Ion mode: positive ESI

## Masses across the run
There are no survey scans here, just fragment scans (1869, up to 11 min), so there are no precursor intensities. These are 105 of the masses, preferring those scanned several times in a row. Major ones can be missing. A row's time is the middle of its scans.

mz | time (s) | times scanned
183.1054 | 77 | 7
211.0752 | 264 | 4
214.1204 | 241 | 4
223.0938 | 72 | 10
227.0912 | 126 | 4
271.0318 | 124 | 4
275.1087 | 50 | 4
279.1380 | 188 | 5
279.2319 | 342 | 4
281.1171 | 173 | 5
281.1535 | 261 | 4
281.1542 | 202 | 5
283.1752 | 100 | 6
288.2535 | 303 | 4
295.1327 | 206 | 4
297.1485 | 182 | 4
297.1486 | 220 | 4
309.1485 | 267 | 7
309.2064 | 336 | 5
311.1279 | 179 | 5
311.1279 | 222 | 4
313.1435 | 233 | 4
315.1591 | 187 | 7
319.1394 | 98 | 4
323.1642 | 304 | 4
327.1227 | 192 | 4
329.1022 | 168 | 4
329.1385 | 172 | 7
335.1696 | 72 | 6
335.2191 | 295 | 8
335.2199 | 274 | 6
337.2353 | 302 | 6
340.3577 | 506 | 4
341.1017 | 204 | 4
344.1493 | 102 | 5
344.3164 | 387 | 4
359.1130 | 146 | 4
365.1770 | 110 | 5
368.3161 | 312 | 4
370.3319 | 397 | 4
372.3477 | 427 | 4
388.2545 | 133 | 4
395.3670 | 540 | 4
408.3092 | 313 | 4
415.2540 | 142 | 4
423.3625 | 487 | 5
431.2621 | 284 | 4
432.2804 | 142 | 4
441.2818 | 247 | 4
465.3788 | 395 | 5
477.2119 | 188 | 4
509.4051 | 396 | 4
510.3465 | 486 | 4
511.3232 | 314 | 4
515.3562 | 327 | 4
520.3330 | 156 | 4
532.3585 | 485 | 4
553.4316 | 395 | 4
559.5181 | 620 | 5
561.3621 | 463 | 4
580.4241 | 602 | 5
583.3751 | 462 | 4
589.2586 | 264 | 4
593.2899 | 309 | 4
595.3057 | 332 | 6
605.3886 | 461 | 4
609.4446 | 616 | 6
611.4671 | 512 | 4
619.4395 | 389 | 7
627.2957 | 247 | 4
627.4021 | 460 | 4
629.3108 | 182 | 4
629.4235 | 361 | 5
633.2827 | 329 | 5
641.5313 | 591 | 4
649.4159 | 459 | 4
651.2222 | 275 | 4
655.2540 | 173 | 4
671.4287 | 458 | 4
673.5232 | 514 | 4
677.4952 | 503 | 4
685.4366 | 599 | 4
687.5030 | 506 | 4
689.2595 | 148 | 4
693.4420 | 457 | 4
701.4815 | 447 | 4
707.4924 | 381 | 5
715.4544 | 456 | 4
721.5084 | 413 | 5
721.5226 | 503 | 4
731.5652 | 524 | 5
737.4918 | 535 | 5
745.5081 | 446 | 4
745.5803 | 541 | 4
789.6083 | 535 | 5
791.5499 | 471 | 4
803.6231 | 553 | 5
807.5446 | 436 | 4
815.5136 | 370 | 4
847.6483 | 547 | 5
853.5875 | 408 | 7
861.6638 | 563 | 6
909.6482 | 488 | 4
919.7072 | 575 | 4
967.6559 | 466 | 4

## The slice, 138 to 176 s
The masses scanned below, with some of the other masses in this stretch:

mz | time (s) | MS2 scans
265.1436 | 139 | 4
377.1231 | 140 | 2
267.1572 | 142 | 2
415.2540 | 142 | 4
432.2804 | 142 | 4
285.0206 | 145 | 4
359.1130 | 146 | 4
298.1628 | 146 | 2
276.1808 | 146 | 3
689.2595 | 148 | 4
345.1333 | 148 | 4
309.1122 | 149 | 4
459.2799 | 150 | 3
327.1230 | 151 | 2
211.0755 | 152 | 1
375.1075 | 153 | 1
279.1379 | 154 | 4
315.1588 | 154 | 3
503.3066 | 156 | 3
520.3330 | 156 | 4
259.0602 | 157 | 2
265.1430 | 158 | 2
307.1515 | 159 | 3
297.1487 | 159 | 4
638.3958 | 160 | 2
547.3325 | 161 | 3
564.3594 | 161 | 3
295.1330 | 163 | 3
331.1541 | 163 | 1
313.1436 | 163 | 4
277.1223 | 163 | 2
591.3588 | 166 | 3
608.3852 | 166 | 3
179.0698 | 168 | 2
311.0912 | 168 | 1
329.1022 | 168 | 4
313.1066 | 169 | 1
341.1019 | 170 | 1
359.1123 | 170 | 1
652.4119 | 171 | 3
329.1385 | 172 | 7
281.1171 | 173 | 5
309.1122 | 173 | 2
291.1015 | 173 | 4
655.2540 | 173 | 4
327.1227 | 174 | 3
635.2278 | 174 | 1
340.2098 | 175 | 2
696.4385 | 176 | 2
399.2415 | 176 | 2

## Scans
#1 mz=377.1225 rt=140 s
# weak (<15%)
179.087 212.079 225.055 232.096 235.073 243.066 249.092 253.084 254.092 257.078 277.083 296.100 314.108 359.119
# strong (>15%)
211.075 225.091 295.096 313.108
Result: Ion C19H21O8+, likely [M+H]+ of C19H20O8; structure open. Estimated probability 0.72.
Peak assignments: 211.075 = C14H11O2+; 225.055 = C14H9O3+; 225.091 = C15H13O2+; 249.092 = C17H13O2+; 295.096 = C18H15O4+; 313.108 = C18H17O5+

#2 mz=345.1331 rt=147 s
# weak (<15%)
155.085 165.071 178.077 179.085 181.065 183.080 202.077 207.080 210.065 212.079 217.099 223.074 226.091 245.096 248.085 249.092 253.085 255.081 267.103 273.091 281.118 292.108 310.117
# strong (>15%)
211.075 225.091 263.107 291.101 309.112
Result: Composition C19H21O6+; not identified further. Estimated probability 0.98.
Peak assignments: 155.085 = C12H11+; 181.065 = C13H9O+; 183.080 = C13H11O+; 207.080 = C15H11O+; 211.075 = C14H11O2+; 223.074 = C15H11O2+; 225.091 = C15H13O2+; 245.096 = C18H13O+; 249.092 = C17H13O2+; 253.085 = C16H13O3+; 263.107 = C18H15O2+; 273.091 = C19H13O2+; 291.101 = C19H15O3+; 309.112 = C19H17O4+

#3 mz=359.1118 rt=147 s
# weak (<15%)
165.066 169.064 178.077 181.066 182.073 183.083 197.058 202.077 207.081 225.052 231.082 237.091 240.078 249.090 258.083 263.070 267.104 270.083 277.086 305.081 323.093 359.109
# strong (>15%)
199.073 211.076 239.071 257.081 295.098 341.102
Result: Ion C19H19O7+, likely [M+H]+ of C19H18O7; structure open. Estimated probability 0.83.
Peak assignments: 169.064 = C12H9O+; 207.081 = C15H11O+; 211.076 = C14H11O2+; 237.091 = C16H13O2+; 240.078 = C15H12O3+•; 249.090 = C17H13O2+; 257.081 = C15H13O4+; 263.070 = C17H11O3+; 277.086 = C18H13O3+; 305.081 = C19H13O4+; 341.102 = C19H17O6+; 359.109 = precursor

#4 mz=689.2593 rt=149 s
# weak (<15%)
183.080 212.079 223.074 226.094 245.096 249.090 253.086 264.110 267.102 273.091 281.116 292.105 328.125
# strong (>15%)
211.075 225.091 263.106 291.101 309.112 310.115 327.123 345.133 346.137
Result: Composition C38H41O12+; not identified further. Estimated probability 0.95.
Peak assignments: 211.075 = C14H11O2+; 225.091 = C15H13O2+; 245.096 = C18H13O+; 249.090 = C17H13O2+; 253.086 = C16H13O3+; 263.106 = C18H15O2+; 267.102 = C17H15O3+; 273.091 = C19H13O2+; 281.116 = C18H17O3+; 291.101 = C19H15O3+; 309.112 = C19H17O4+; 327.123 = C19H19O5+; 345.133 = C19H21O6+

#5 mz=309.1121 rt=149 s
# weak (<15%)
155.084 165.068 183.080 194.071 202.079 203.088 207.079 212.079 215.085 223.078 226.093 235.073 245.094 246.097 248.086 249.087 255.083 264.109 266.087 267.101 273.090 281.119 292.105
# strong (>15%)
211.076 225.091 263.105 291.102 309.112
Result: Ion C19H17O4+, likely [M+H]+ of C19H16O4; structure open. Estimated probability 0.83.
Possible structures for C19H16O4 [M+H]+ (probability): O=C1C=Cc2ccc(O)c(c2)-c2cc(ccc2O)CCC(=O)C1 (in silico), p=0.13; O=C1C=CC(=O)Cc2ccc(O)c(c2)-c2cc(ccc2O)CC1 (in silico), p=0.04; not listed, p=0.83
Peak assignments: 183.080 = C13H11O+; 211.076 = C14H11O2+; 215.085 = C17H11+; 225.091 = C15H13O2+; 263.105 = C18H15O2+; 267.101 = C17H15O3+; 273.090 = C19H13O2+; 291.102 = C19H15O3+; 309.112 = precursor

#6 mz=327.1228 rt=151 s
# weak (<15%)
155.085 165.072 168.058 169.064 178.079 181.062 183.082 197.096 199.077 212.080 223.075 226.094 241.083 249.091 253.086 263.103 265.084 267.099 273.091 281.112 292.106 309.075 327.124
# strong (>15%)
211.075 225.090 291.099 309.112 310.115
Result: Ion C19H19O5+, likely [M+H]+ of C19H18O5; structure open. Estimated probability 0.87.
Possible structures for C19H18O5 [M+H]+ (probability): O=C1CCc2ccc(O)c(c2)-c2cc(ccc2O)CCC(=O)C1O, p=0.11; not listed, p=0.89
Peak assignments: 155.085 = C12H11+; 169.064 = C12H9O+; 197.096 = C14H13O+; 211.075 = C14H11O2+; 223.075 = C15H11O2+; 225.090 = C15H13O2+; 249.091 = C17H13O2+; 253.086 = C16H13O3+; 273.091 = C19H13O2+; 309.112 = C19H17O4+; 327.124 = precursor

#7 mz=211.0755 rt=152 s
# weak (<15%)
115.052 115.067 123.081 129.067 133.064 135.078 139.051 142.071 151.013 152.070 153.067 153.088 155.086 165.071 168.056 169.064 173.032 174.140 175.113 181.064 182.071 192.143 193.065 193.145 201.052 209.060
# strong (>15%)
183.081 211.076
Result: Composition C14H11O2+; not identified further.

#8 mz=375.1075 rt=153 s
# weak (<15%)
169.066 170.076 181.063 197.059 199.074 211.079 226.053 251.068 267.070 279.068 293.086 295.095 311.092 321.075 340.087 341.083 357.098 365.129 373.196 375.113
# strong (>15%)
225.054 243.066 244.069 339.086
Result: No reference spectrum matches. No formula scored well. Losses from the precursor: 2 H2O to 339.086, CH2O2 + H2O to 311.092, C5H8O4 to 243.066.

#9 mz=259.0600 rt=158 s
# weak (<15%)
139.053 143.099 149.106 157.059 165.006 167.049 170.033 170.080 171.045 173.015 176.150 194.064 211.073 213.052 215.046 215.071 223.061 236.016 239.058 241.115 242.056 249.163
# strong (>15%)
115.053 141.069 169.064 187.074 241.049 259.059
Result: Composition C14H11O5+; not identified further. Estimated probability 1.00.
Peak assignments: 115.053 = C9H7+; 141.069 = C11H9+; 167.049 = C12H7O+; 169.064 = C12H9O+; 187.074 = C12H11O2+; 241.049 = C14H9O4+; 242.056 = C14H10O4+•; 259.059 = precursor

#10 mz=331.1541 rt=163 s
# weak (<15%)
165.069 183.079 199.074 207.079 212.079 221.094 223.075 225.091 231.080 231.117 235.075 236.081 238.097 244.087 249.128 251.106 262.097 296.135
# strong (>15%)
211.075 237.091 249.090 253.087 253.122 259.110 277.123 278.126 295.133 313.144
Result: Composition C19H23O5+; not identified further. Estimated probability 1.00.
Peak assignments: 165.069 = C13H9+; 183.079 = C13H11O+; 199.074 = C13H11O2+; 211.075 = C14H11O2+; 225.091 = C15H13O2+; 231.080 = C17H11O+; 231.117 = C18H15+; 235.075 = C16H11O2+; 237.091 = C16H13O2+; 249.090 = C17H13O2+; 249.128 = C18H17O+; 251.106 = C17H15O2+; 253.122 = C17H17O2+; 259.110 = C19H15O+; 277.123 = C19H17O2+; 295.133 = C19H19O3+; 313.144 = C19H21O4+

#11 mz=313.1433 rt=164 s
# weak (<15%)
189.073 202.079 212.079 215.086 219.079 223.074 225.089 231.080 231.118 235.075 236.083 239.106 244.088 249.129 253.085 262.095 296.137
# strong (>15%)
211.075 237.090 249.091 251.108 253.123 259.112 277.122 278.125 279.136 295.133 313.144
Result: Composition C19H21O4+; not identified further. Estimated probability 1.00.
Peak assignments: 211.075 = C14H11O2+; 215.086 = C17H11+; 219.079 = C16H11O+; 223.074 = C15H11O2+; 231.080 = C17H11O+; 235.075 = C16H11O2+; 237.090 = C16H13O2+; 239.106 = C16H15O2+; 249.091 = C17H13O2+; 253.085 = C16H13O3+; 259.112 = C19H15O+; 277.122 = C19H17O2+; 295.133 = C19H19O3+; 313.144 = precursor

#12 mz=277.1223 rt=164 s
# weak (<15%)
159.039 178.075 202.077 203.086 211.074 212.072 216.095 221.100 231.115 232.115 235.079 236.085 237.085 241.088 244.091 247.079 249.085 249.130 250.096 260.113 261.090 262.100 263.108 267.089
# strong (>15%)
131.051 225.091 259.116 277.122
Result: Best ion formula, uncertain: C19H17O2+.

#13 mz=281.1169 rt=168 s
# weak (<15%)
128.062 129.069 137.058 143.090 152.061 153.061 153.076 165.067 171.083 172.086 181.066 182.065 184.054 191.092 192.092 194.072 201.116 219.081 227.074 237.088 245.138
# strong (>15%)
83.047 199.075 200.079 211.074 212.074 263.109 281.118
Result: Best ion formula, uncertain: C18H17O3+. A better scan would help confirm this. Estimated probability 0.82.
Peak assignments: 199.075 = C13H11O2+; 211.074 = C14H11O2+; 219.081 = C16H11O+; 281.118 = precursor

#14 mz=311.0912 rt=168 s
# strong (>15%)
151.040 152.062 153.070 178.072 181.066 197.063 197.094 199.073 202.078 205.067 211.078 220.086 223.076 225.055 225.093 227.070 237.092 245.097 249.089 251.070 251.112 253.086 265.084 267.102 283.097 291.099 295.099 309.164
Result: Composition C18H15O5+; not identified further.

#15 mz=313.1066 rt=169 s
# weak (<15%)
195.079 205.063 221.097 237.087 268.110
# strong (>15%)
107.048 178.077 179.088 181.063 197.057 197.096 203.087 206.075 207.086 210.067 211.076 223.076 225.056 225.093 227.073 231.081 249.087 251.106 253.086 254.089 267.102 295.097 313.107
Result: Ion C18H17O5+, likely [M+H]+ of C18H16O5; structure open.

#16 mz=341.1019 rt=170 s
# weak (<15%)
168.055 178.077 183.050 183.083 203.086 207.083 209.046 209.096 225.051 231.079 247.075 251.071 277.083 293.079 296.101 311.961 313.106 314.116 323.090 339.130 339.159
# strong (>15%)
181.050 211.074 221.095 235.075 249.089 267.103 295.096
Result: Composition C19H17O6+; not identified further. Estimated probability 0.99.
Peak assignments: 203.086 = C16H11+; 209.096 = C15H13O+; 211.074 = C14H11O2+; 221.095 = C16H13O+; 231.079 = C17H11O+; 235.075 = C16H11O2+; 247.075 = C17H11O2+; 295.096 = C18H15O4+; 313.106 = C18H17O5+; 323.090 = C19H15O5+

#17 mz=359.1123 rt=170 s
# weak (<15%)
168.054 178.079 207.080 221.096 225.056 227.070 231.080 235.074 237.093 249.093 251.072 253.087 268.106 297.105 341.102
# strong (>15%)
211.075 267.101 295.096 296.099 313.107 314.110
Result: Ion C19H19O7+, likely [M+H]+ of C19H18O7; structure open. Estimated probability 0.97.
Peak assignments: 207.080 = C15H11O+; 211.075 = C14H11O2+; 221.096 = C16H13O+; 231.080 = C17H11O+; 235.074 = C16H11O2+; 267.101 = C17H15O3+; 295.096 = C18H15O4+; 313.107 = C18H17O5+; 341.102 = C19H17O6+

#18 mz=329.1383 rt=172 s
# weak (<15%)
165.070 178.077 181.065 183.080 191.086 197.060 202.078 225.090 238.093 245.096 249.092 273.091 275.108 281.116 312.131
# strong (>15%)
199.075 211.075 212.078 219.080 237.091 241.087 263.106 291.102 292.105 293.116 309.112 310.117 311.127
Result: Composition C19H21O5+; not identified further. Estimated probability 1.00.
Peak assignments: 165.070 = C13H9+; 181.065 = C13H9O+; 183.080 = C13H11O+; 191.086 = C15H11+; 197.060 = C13H9O2+; 199.075 = C13H11O2+; 202.078 = C16H10+•; 211.075 = C14H11O2+; 219.080 = C16H11O+; 225.090 = C15H13O2+; 237.091 = C16H13O2+; 241.087 = C15H13O3+; 245.096 = C18H13O+; 263.106 = C18H15O2+; 281.116 = C18H17O3+; 293.116 = C19H17O3+; 311.127 = C19H19O4+

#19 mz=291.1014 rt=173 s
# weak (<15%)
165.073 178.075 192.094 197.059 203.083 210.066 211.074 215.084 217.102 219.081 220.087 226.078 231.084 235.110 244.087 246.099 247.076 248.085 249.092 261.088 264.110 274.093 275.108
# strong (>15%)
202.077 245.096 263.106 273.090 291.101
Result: Composition C19H15O3+; not identified further. Estimated probability 1.00.
Peak assignments: 197.059 = C13H9O2+; 202.077 = C16H10+•; 210.066 = C14H10O2+•; 211.074 = C14H11O2+; 215.084 = C17H11+; 217.102 = C17H13+; 220.087 = C16H12O+•; 226.078 = C18H10+•; 235.110 = C17H15O+; 245.096 = C18H13O+; 247.076 = C17H11O2+; 249.092 = C17H13O2+; 263.106 = C18H15O2+; 273.090 = C19H13O2+; 291.101 = precursor

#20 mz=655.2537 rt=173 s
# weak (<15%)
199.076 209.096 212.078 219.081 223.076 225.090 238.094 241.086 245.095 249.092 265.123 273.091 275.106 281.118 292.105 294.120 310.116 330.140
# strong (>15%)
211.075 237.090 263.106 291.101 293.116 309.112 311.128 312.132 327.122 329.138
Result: Best ion formula, uncertain: C38H39O10+. Estimated probability 0.59.
Peak assignments: 199.076 = C13H11O2+; 211.075 = C14H11O2+; 219.081 = C16H11O+; 225.090 = C15H13O2+; 237.090 = C16H13O2+; 241.086 = C15H13O3+; 245.095 = C18H13O+; 263.106 = C18H15O2+; 273.091 = C19H13O2+; 275.106 = C19H15O2+; 281.118 = C18H17O3+; 291.101 = C19H15O3+; 293.116 = C19H17O3+; 309.112 = C19H17O4+; 311.128 = C19H19O4+; 327.122 = C19H19O5+; 329.138 = C19H21O5+

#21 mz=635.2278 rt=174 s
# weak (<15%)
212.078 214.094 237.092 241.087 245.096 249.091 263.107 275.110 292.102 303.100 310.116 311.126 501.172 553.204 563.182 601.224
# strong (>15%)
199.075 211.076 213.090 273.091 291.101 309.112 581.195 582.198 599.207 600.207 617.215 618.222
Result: Best ion formula, uncertain: C38H35O9+. Estimated probability 0.60.
Possible structures for C38H34O9 [M+H]+ (probability): O=C(O)c1ccc2c(CCO)c3ccccc3c(CCO)c2c1Oc1c(C(=O)O)ccc2c(CCO)c3ccccc3c(CCO)c12, p=0.14; not listed, p=0.86
Peak assignments: 199.075 = C13H11O2+; 211.076 = C14H11O2+; 213.090 = C14H13O2+; 237.092 = C16H13O2+; 245.096 = C18H13O+; 249.091 = C17H13O2+; 263.107 = C18H15O2+; 273.091 = C19H13O2+; 291.101 = C19H15O3+; 303.100 = C20H15O3+; 309.112 = C19H17O4+; 311.126 = C19H19O4+; 563.182 = C38H27O5+; 581.195 = C38H29O6+; 599.207 = C38H31O7+; 617.215 = C38H33O8+; 618.222 = C38H34O8+•

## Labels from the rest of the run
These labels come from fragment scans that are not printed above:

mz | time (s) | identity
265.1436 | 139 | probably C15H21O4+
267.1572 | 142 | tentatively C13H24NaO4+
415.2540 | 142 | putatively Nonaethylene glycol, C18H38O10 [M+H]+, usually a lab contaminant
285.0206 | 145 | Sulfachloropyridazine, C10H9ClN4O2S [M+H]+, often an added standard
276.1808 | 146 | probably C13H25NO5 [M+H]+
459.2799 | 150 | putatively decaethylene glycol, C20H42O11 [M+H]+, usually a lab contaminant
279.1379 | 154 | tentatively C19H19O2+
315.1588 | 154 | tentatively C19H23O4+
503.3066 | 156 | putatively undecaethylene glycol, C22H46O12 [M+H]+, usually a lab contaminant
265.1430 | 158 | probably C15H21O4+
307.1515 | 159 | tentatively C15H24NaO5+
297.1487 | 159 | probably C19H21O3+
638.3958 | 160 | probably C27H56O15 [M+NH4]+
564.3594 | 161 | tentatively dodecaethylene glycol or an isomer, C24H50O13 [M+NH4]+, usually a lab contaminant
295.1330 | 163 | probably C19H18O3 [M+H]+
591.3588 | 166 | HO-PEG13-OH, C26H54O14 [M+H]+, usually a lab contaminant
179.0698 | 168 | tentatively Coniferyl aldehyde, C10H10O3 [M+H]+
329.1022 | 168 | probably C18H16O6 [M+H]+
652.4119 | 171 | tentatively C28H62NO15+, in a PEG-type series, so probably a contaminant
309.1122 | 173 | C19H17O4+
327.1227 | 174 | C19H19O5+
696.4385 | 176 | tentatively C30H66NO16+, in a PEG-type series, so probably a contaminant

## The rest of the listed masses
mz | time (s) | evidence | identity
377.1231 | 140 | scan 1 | probably C19H20O8 [M+H]+
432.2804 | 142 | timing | probably [M+NH4]+ of the molecule that gives 415.2540 (putatively Nonaethylene glycol), usually a lab contaminant
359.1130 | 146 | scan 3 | probably C19H18O7 [M+H]+
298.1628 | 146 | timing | probably [M+Na]+ of the molecule that gives 276.1808 (C13H25NO5)
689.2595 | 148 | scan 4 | C38H41O12+
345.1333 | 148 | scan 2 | C19H21O6+
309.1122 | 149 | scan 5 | probably C19H16O4 [M+H]+
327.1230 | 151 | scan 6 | probably C19H18O5 [M+H]+
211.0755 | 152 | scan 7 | probably C14H11O2+
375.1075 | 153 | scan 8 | unknown
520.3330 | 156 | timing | probably [M+NH4]+ of the molecule that gives 503.3066 (putatively undecaethylene glycol), usually a lab contaminant
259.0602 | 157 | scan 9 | C14H11O5+
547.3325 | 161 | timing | probably [M+H]+ of the molecule that gives 564.3594 (tentatively dodecaethylene glycol or an isomer), usually a lab contaminant
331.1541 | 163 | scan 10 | C19H23O5+
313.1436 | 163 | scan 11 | C19H21O4+
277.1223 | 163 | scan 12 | tentatively C19H17O2+
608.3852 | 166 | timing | probably [M+NH4]+ of the molecule that gives 591.3588 (HO-PEG13-OH), usually a lab contaminant
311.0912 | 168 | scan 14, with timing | probably [M+H-H2O]+ of the molecule that gives 329.1022 (C18H16O6)
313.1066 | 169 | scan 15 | probably C18H16O5 [M+H]+
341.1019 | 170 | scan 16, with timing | probably [M+H-H2O]+ of the molecule that gives 359.1123 (C19H18O7)
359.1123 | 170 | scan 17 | probably C19H18O7 [M+H]+
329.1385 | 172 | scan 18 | C19H21O5+
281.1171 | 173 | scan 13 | tentatively C18H17O3+
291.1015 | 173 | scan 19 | C19H15O3+
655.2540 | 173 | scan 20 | tentatively C38H39O10+
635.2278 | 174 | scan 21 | tentatively C38H35O9+
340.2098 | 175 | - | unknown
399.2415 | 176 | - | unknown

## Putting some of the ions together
- At 142 s, 2 masses probably come from one molecule, putatively Nonaethylene glycol (C18H38O10), usually a lab contaminant: 415.2540 [M+H]+ and 432.2804 [M+NH4]+.
- At 146 s, 2 masses probably come from one molecule, C13H25NO5: 276.1808 [M+H]+ and 298.1628 [M+Na]+.
- At 156 s, 2 masses probably come from one molecule, putatively undecaethylene glycol (C22H46O12), usually a lab contaminant: 503.3066 [M+H]+ and 520.3330 [M+NH4]+.
- At 161 s, 2 masses probably come from one molecule, tentatively dodecaethylene glycol or an isomer (C24H50O13), usually a lab contaminant: 564.3594 [M+NH4]+ and 547.3325 [M+H]+.
- At 166 s, 2 masses probably come from one molecule, HO-PEG13-OH (C26H54O14), usually a lab contaminant: 591.3588 [M+H]+ and 608.3852 [M+NH4]+.
- At 168 s, 2 masses probably come from one molecule, C18H16O6: 329.1022 [M+H]+ and 311.0912 [M+H-H2O]+.
- At 170 s, 2 masses probably come from one molecule, C19H18O7: 359.1123 [M+H]+ and 341.1019 [M+H-H2O]+.